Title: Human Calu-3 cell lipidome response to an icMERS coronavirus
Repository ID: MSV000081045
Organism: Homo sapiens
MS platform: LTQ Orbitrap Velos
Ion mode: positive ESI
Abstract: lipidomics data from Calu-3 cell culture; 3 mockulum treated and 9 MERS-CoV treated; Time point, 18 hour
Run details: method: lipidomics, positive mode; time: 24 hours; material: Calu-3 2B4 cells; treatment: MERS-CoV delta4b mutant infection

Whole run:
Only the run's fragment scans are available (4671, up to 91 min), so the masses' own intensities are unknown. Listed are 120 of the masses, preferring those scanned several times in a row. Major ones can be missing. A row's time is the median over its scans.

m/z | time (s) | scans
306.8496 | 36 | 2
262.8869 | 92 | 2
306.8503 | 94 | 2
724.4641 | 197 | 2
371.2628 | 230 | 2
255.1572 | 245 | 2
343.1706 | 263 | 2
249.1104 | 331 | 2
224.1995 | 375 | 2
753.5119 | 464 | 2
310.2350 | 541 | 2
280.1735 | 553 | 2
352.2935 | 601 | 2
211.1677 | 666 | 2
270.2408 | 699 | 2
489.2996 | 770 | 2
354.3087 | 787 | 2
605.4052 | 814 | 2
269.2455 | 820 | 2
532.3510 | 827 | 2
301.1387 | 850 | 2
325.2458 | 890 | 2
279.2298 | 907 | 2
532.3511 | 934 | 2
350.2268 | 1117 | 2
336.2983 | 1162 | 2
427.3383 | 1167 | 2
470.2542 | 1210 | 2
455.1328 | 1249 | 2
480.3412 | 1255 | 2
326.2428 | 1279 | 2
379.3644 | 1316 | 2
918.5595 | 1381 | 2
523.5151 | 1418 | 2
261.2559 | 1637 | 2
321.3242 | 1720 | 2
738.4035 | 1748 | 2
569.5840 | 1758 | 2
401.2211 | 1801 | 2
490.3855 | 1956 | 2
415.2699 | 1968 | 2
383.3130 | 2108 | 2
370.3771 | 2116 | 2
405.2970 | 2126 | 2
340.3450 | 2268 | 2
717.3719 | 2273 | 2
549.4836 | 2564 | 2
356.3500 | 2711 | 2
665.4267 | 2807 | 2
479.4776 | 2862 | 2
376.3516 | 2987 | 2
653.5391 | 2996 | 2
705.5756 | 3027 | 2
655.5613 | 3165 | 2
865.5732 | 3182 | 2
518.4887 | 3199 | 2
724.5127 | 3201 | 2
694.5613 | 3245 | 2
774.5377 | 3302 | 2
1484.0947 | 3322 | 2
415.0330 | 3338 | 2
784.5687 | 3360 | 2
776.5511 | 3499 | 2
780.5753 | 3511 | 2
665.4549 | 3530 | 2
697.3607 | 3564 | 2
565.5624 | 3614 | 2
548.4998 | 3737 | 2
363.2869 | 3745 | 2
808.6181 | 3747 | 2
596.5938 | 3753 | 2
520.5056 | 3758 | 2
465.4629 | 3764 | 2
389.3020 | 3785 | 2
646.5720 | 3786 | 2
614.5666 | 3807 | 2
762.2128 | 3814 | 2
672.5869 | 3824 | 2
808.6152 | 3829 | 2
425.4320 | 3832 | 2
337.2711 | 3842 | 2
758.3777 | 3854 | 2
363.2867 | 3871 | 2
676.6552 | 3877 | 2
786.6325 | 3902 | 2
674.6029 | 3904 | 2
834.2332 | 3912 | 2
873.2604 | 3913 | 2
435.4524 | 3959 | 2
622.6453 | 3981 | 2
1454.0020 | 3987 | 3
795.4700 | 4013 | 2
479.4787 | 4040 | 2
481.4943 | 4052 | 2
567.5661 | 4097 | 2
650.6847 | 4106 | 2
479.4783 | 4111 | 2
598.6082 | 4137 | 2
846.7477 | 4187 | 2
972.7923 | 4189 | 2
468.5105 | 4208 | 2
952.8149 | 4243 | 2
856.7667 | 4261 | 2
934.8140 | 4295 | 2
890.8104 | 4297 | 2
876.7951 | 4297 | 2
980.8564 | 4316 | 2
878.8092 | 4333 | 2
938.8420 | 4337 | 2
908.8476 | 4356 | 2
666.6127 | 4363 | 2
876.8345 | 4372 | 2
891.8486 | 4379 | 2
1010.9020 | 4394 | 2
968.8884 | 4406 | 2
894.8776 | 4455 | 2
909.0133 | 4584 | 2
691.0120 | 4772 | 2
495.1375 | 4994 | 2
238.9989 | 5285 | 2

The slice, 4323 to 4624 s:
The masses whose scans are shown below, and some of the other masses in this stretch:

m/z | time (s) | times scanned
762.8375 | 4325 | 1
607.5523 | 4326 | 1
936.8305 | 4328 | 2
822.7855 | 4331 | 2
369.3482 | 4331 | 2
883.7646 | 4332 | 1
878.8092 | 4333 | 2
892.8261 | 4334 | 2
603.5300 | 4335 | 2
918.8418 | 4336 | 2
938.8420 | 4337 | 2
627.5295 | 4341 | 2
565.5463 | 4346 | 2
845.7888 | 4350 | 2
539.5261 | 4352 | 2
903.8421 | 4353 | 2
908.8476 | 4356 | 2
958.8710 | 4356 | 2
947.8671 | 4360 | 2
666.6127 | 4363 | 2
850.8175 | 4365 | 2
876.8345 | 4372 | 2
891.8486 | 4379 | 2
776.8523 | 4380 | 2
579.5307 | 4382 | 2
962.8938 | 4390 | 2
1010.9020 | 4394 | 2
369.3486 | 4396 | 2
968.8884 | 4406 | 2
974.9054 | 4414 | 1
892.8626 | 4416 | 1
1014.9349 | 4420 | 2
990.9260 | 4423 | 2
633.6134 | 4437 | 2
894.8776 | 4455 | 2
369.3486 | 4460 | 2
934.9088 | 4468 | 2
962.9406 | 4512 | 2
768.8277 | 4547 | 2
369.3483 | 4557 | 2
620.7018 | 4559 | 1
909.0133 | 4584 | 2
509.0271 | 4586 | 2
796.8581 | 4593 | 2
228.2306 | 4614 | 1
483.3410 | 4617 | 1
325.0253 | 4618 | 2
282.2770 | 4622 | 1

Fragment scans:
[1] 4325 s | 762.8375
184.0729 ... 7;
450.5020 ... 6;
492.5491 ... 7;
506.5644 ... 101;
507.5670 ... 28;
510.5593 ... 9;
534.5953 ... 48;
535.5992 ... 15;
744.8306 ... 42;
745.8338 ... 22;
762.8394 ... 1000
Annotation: Tentatively hexadecyl-hydroxy-dioctadecylazanium, CCCCCCCCCCCCCCCCCC[N+](O)(CCCCCCCCCCCCCCCC)CCCCCCCCCCCCCCCCCC or a related isomer (C52H108NO, [M]+). Estimated probability 0.69.
Peak assignments:
m/z 762.8394 C52H108NO+ precursor
m/z 744.8306 C52H106N+ loss of H2O
m/z 534.5953 C37H76N+
m/z 510.5593 C34H72NO+
m/z 506.5644 C35H72N+
m/z 492.5491 C34H70N+
m/z 450.5020 C31H64N+

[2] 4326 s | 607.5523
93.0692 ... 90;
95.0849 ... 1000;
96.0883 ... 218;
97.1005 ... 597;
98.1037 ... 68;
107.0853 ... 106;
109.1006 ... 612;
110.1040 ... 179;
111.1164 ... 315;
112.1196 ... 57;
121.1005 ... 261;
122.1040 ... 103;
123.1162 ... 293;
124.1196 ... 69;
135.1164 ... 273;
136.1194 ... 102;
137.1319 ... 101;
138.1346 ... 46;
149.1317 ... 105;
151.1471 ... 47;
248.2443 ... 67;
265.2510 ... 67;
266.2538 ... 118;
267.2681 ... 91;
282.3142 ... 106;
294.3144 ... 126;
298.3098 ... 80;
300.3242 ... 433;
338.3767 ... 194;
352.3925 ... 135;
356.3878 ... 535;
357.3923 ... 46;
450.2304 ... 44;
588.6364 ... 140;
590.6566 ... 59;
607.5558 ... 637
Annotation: Candidate ion formulas, none certain: C41H71N2O+, score 0.23. By mass alone: 149.1317 C11H17+, 137.1319 C10H17+, 135.1164 C10H15+, 123.1162 C9H15+, 121.1005 C9H13+, 111.1164 C8H15+, 109.1006 C8H13+, 107.0853 C8H11+, 97.1005 C7H13+, 95.0849 C7H11+, 93.0692 C7H9+.

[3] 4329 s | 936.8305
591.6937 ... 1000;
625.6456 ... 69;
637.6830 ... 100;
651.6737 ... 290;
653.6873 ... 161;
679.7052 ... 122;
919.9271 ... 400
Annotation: Tentative composition C61H110NO5+. A better scan would help confirm this.

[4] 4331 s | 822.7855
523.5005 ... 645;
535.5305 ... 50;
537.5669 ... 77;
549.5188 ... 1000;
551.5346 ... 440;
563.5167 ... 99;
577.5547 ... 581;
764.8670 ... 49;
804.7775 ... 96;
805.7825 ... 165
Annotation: Tentative composition C52H104NO5+. A better scan would help confirm this.

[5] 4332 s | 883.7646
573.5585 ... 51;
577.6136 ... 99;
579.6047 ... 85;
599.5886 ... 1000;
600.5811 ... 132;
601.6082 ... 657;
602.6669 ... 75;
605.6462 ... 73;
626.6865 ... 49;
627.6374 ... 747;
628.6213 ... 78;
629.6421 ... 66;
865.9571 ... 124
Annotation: Tentative composition C55H104NaO6+. A better scan would help confirm this.

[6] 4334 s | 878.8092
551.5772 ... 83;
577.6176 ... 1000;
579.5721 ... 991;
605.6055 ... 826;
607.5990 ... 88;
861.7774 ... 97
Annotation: Tentative composition C55H108NO6+. A better scan would help confirm this.

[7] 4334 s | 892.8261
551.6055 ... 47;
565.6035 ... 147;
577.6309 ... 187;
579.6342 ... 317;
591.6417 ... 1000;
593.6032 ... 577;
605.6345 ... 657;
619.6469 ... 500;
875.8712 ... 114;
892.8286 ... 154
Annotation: Tentative composition C56H110NO6+. A better scan would help confirm this.

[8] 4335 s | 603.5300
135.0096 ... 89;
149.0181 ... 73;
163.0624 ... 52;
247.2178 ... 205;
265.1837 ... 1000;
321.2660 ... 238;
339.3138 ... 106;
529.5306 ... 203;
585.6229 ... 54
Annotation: Ion formula C39H71O4+; adduct and structure open. A better scan would help confirm this.

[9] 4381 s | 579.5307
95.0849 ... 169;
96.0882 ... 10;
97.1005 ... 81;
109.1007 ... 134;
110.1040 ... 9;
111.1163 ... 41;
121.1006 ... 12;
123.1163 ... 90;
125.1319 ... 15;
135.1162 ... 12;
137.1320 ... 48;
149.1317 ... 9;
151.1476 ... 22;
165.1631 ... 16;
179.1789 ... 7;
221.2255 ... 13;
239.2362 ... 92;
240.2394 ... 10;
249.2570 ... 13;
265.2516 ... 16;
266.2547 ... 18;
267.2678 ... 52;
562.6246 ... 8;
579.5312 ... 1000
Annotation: Ion formula C37H71O4+; adduct and structure open. Estimated probability 1.00. Likely class: Glycerolipids.
Peak assignments:
m/z 579.5312 C37H71O4+ precursor
m/z 267.2678 C18H35O+
m/z 265.2516 C18H33O+
m/z 249.2570 C18H33+
m/z 239.2362 C16H31O+
m/z 221.2255 C16H29+
m/z 179.1789 C13H23+
m/z 165.1631 C12H21+
m/z 151.1476 C11H19+
m/z 149.1317 C11H17+
m/z 137.1320 C10H17+
m/z 135.1162 C10H15+
m/z 125.1319 C9H17+
m/z 123.1163 C9H15+
m/z 121.1006 C9H13+
m/z 111.1163 C8H15+
m/z 109.1007 C8H13+
m/z 97.1005 C7H13+
m/z 95.0849 C7H11+

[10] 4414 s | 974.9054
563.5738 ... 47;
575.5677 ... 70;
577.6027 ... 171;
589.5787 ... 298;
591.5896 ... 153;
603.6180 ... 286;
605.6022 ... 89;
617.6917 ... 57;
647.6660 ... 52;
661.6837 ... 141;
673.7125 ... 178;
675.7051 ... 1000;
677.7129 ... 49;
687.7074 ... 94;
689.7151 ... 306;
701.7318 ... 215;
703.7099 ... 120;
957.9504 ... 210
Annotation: Tentative composition C62H120NO6+.

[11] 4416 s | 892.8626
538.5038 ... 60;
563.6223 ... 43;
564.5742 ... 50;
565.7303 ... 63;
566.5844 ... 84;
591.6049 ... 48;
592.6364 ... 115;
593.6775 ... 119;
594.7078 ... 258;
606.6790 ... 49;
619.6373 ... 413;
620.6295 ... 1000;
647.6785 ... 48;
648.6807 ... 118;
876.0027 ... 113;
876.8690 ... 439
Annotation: Ion formula C57H114NO5+; adduct and structure open. Estimated probability 0.94.
Peak assignments:
m/z 620.6295 C41H82NO2+
m/z 619.6373 C42H83O2+
m/z 592.6364 C40H82NO+
m/z 591.6049 C40H79O2+
m/z 566.5844 C37H76NO2+

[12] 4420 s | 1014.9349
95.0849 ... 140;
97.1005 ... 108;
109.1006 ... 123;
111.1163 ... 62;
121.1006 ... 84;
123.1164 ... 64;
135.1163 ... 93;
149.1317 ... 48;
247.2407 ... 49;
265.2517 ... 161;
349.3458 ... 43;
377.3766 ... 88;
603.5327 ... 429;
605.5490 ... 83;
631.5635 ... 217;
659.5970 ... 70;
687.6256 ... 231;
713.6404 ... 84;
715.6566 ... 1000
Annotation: triacylglycerol; TG 62:3; C65H120O6; [M+NH4]+.
Peak assignments:
m/z 715.6566 C47H87O4+
m/z 713.6404 C47H85O4+
m/z 687.6256 C45H83O4+
m/z 659.5970 C43H79O4+
m/z 631.5635 C41H75O4+
m/z 605.5490 C39H73O4+
m/z 603.5327 C39H71O4+
m/z 377.3766 C26H49O+
m/z 349.3458 C24H45O+
m/z 265.2517 C18H33O+
m/z 247.2407 C18H31+
m/z 149.1317 C11H17+
m/z 135.1163 C10H15+
m/z 123.1164 C9H15+
m/z 121.1006 C9H13+
m/z 111.1163 C8H15+
m/z 109.1006 C8H13+
m/z 97.1005 C7H13+
m/z 95.0849 C7H11+

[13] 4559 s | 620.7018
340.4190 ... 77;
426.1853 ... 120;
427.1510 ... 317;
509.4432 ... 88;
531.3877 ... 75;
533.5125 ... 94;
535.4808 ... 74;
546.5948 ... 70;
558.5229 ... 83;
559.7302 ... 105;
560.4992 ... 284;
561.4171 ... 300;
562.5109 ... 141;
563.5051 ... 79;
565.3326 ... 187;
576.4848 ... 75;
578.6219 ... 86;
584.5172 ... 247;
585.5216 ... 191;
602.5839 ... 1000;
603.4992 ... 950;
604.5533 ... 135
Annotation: Likely inorganic or metal-containing ion. Estimated probability 0.65.

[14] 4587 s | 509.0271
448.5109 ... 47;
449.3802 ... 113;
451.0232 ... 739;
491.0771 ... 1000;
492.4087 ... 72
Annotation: Likely inorganic or metal-containing ion. A better scan would help confirm this. Estimated probability 0.78.

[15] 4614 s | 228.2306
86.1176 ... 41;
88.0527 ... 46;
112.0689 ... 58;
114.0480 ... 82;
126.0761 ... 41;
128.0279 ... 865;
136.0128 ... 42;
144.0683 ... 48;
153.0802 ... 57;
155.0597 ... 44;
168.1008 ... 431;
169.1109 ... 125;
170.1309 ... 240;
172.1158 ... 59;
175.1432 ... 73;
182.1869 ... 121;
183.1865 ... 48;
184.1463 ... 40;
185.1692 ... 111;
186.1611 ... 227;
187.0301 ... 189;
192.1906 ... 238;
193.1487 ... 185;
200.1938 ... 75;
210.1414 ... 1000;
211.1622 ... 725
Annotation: Tentative composition C14H30NO+. Much of the strong signal is not assigned to this ion.

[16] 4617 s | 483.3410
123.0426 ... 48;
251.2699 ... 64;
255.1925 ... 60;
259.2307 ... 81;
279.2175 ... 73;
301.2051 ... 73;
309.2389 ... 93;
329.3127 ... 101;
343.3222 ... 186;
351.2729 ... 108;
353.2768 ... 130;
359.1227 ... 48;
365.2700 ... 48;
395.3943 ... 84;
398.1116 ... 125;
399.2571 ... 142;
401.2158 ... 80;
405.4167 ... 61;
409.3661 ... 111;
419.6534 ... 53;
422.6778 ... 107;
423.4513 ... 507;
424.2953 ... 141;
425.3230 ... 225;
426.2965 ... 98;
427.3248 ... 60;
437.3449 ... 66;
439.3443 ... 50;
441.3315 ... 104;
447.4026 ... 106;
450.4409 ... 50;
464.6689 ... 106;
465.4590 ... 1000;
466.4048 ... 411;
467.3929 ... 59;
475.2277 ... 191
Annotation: Tentative composition C29H48NaO4+. Another ion of the same compound would help confirm this.

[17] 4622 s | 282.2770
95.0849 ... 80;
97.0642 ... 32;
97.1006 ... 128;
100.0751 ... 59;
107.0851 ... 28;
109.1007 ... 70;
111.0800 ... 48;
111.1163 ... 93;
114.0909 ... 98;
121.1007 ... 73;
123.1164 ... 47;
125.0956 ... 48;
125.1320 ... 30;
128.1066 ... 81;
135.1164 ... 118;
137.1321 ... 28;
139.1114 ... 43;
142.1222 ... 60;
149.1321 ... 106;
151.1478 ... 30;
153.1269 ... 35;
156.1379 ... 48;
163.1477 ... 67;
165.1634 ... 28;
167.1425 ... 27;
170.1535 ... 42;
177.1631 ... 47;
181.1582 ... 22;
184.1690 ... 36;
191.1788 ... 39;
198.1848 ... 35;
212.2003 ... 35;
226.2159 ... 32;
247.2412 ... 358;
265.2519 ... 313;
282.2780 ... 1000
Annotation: Tentatively the lipid FA 18:1 amide (C18H35NO, [M+H]+). Estimated probability 0.61.
Peak assignments:
m/z 282.2780 C18H36NO+ precursor
m/z 265.2519 C18H33O+ loss of NH3
m/z 247.2412 C18H31+ loss of H2O + NH3
m/z 226.2159 C14H28NO+ loss of C4H8
m/z 212.2003 C13H26NO+ loss of C5H10
m/z 198.1848 C12H24NO+ loss of C6H12
m/z 184.1690 C11H22NO+ loss of C7H14
m/z 181.1582 C12H21O+
m/z 170.1535 C10H20NO+
m/z 167.1425 C11H19O+
m/z 165.1634 C12H21+
m/z 156.1379 C9H18NO+
m/z 153.1269 C10H17O+
m/z 151.1478 C11H19+
m/z 149.1321 C11H17+
m/z 142.1222 C8H16NO+
m/z 139.1114 C9H15O+
m/z 137.1321 C10H17+
m/z 135.1164 C10H15+
m/z 128.1066 C7H14NO+
m/z 125.1320 C9H17+
m/z 125.0956 C8H13O+
m/z 123.1164 C9H15+
m/z 121.1007 C9H13+
m/z 114.0909 C6H12NO+
m/z 111.1163 C8H15+
m/z 111.0800 C7H11O+
m/z 109.1007 C8H13+
m/z 107.0851 C8H11+
m/z 100.0751 C5H10NO+
m/z 97.1006 C7H13+
m/z 97.0642 C6H9O+
m/z 95.0849 C7H11+

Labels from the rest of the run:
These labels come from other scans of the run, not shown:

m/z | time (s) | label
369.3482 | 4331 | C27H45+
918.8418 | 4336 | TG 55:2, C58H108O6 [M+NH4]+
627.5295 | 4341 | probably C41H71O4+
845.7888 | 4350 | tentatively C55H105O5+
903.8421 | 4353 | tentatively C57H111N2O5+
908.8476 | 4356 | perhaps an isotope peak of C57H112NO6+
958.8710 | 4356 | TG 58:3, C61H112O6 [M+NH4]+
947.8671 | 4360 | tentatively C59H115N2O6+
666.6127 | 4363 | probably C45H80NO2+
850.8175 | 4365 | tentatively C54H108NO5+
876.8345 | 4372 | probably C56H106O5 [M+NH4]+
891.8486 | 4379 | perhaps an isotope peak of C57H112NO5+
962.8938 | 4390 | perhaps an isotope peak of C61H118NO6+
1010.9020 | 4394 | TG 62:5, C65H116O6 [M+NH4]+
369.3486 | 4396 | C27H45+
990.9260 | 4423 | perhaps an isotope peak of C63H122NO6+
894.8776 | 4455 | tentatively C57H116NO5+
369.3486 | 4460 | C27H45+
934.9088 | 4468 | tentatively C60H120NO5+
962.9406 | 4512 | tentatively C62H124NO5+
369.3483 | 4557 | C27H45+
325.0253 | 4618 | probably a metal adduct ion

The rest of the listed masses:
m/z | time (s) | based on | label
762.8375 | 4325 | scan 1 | tentatively hexadecyl-hydroxy-dioctadecylazanium or an isomer, C52H108NO [M]+, usually a lab contaminant
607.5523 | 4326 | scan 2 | no label
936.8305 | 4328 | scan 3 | tentatively C61H110NO5+
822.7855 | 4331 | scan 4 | tentatively C52H104NO5+
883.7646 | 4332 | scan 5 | tentatively C55H104NaO6+
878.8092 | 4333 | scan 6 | tentatively C55H108NO6+
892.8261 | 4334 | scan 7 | tentatively C56H110NO6+
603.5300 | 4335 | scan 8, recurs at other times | probably C39H71O4+ (perhaps background, or a peak's tail)
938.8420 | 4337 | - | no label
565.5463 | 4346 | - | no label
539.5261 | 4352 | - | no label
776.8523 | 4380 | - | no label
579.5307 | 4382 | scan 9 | C37H71O4+
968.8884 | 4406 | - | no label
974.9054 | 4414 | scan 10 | tentatively C62H120NO6+
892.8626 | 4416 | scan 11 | C57H114NO5+
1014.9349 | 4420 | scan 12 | TG 62:3, C65H120O6 [M+NH4]+
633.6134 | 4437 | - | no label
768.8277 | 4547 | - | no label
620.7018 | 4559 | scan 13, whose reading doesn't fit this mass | no label
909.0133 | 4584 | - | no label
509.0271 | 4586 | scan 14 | probably an inorganic or metal-containing ion
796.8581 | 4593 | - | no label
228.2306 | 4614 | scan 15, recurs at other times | tentatively C14H30NO+ (the spectrum may be mixed) (perhaps background, or a peak's tail)
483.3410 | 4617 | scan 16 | tentatively C29H48NaO4+
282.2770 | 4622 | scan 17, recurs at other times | tentatively FA 18:1 amide, C18H35NO [M+H]+, usually a lab contaminant (perhaps background, or a peak's tail)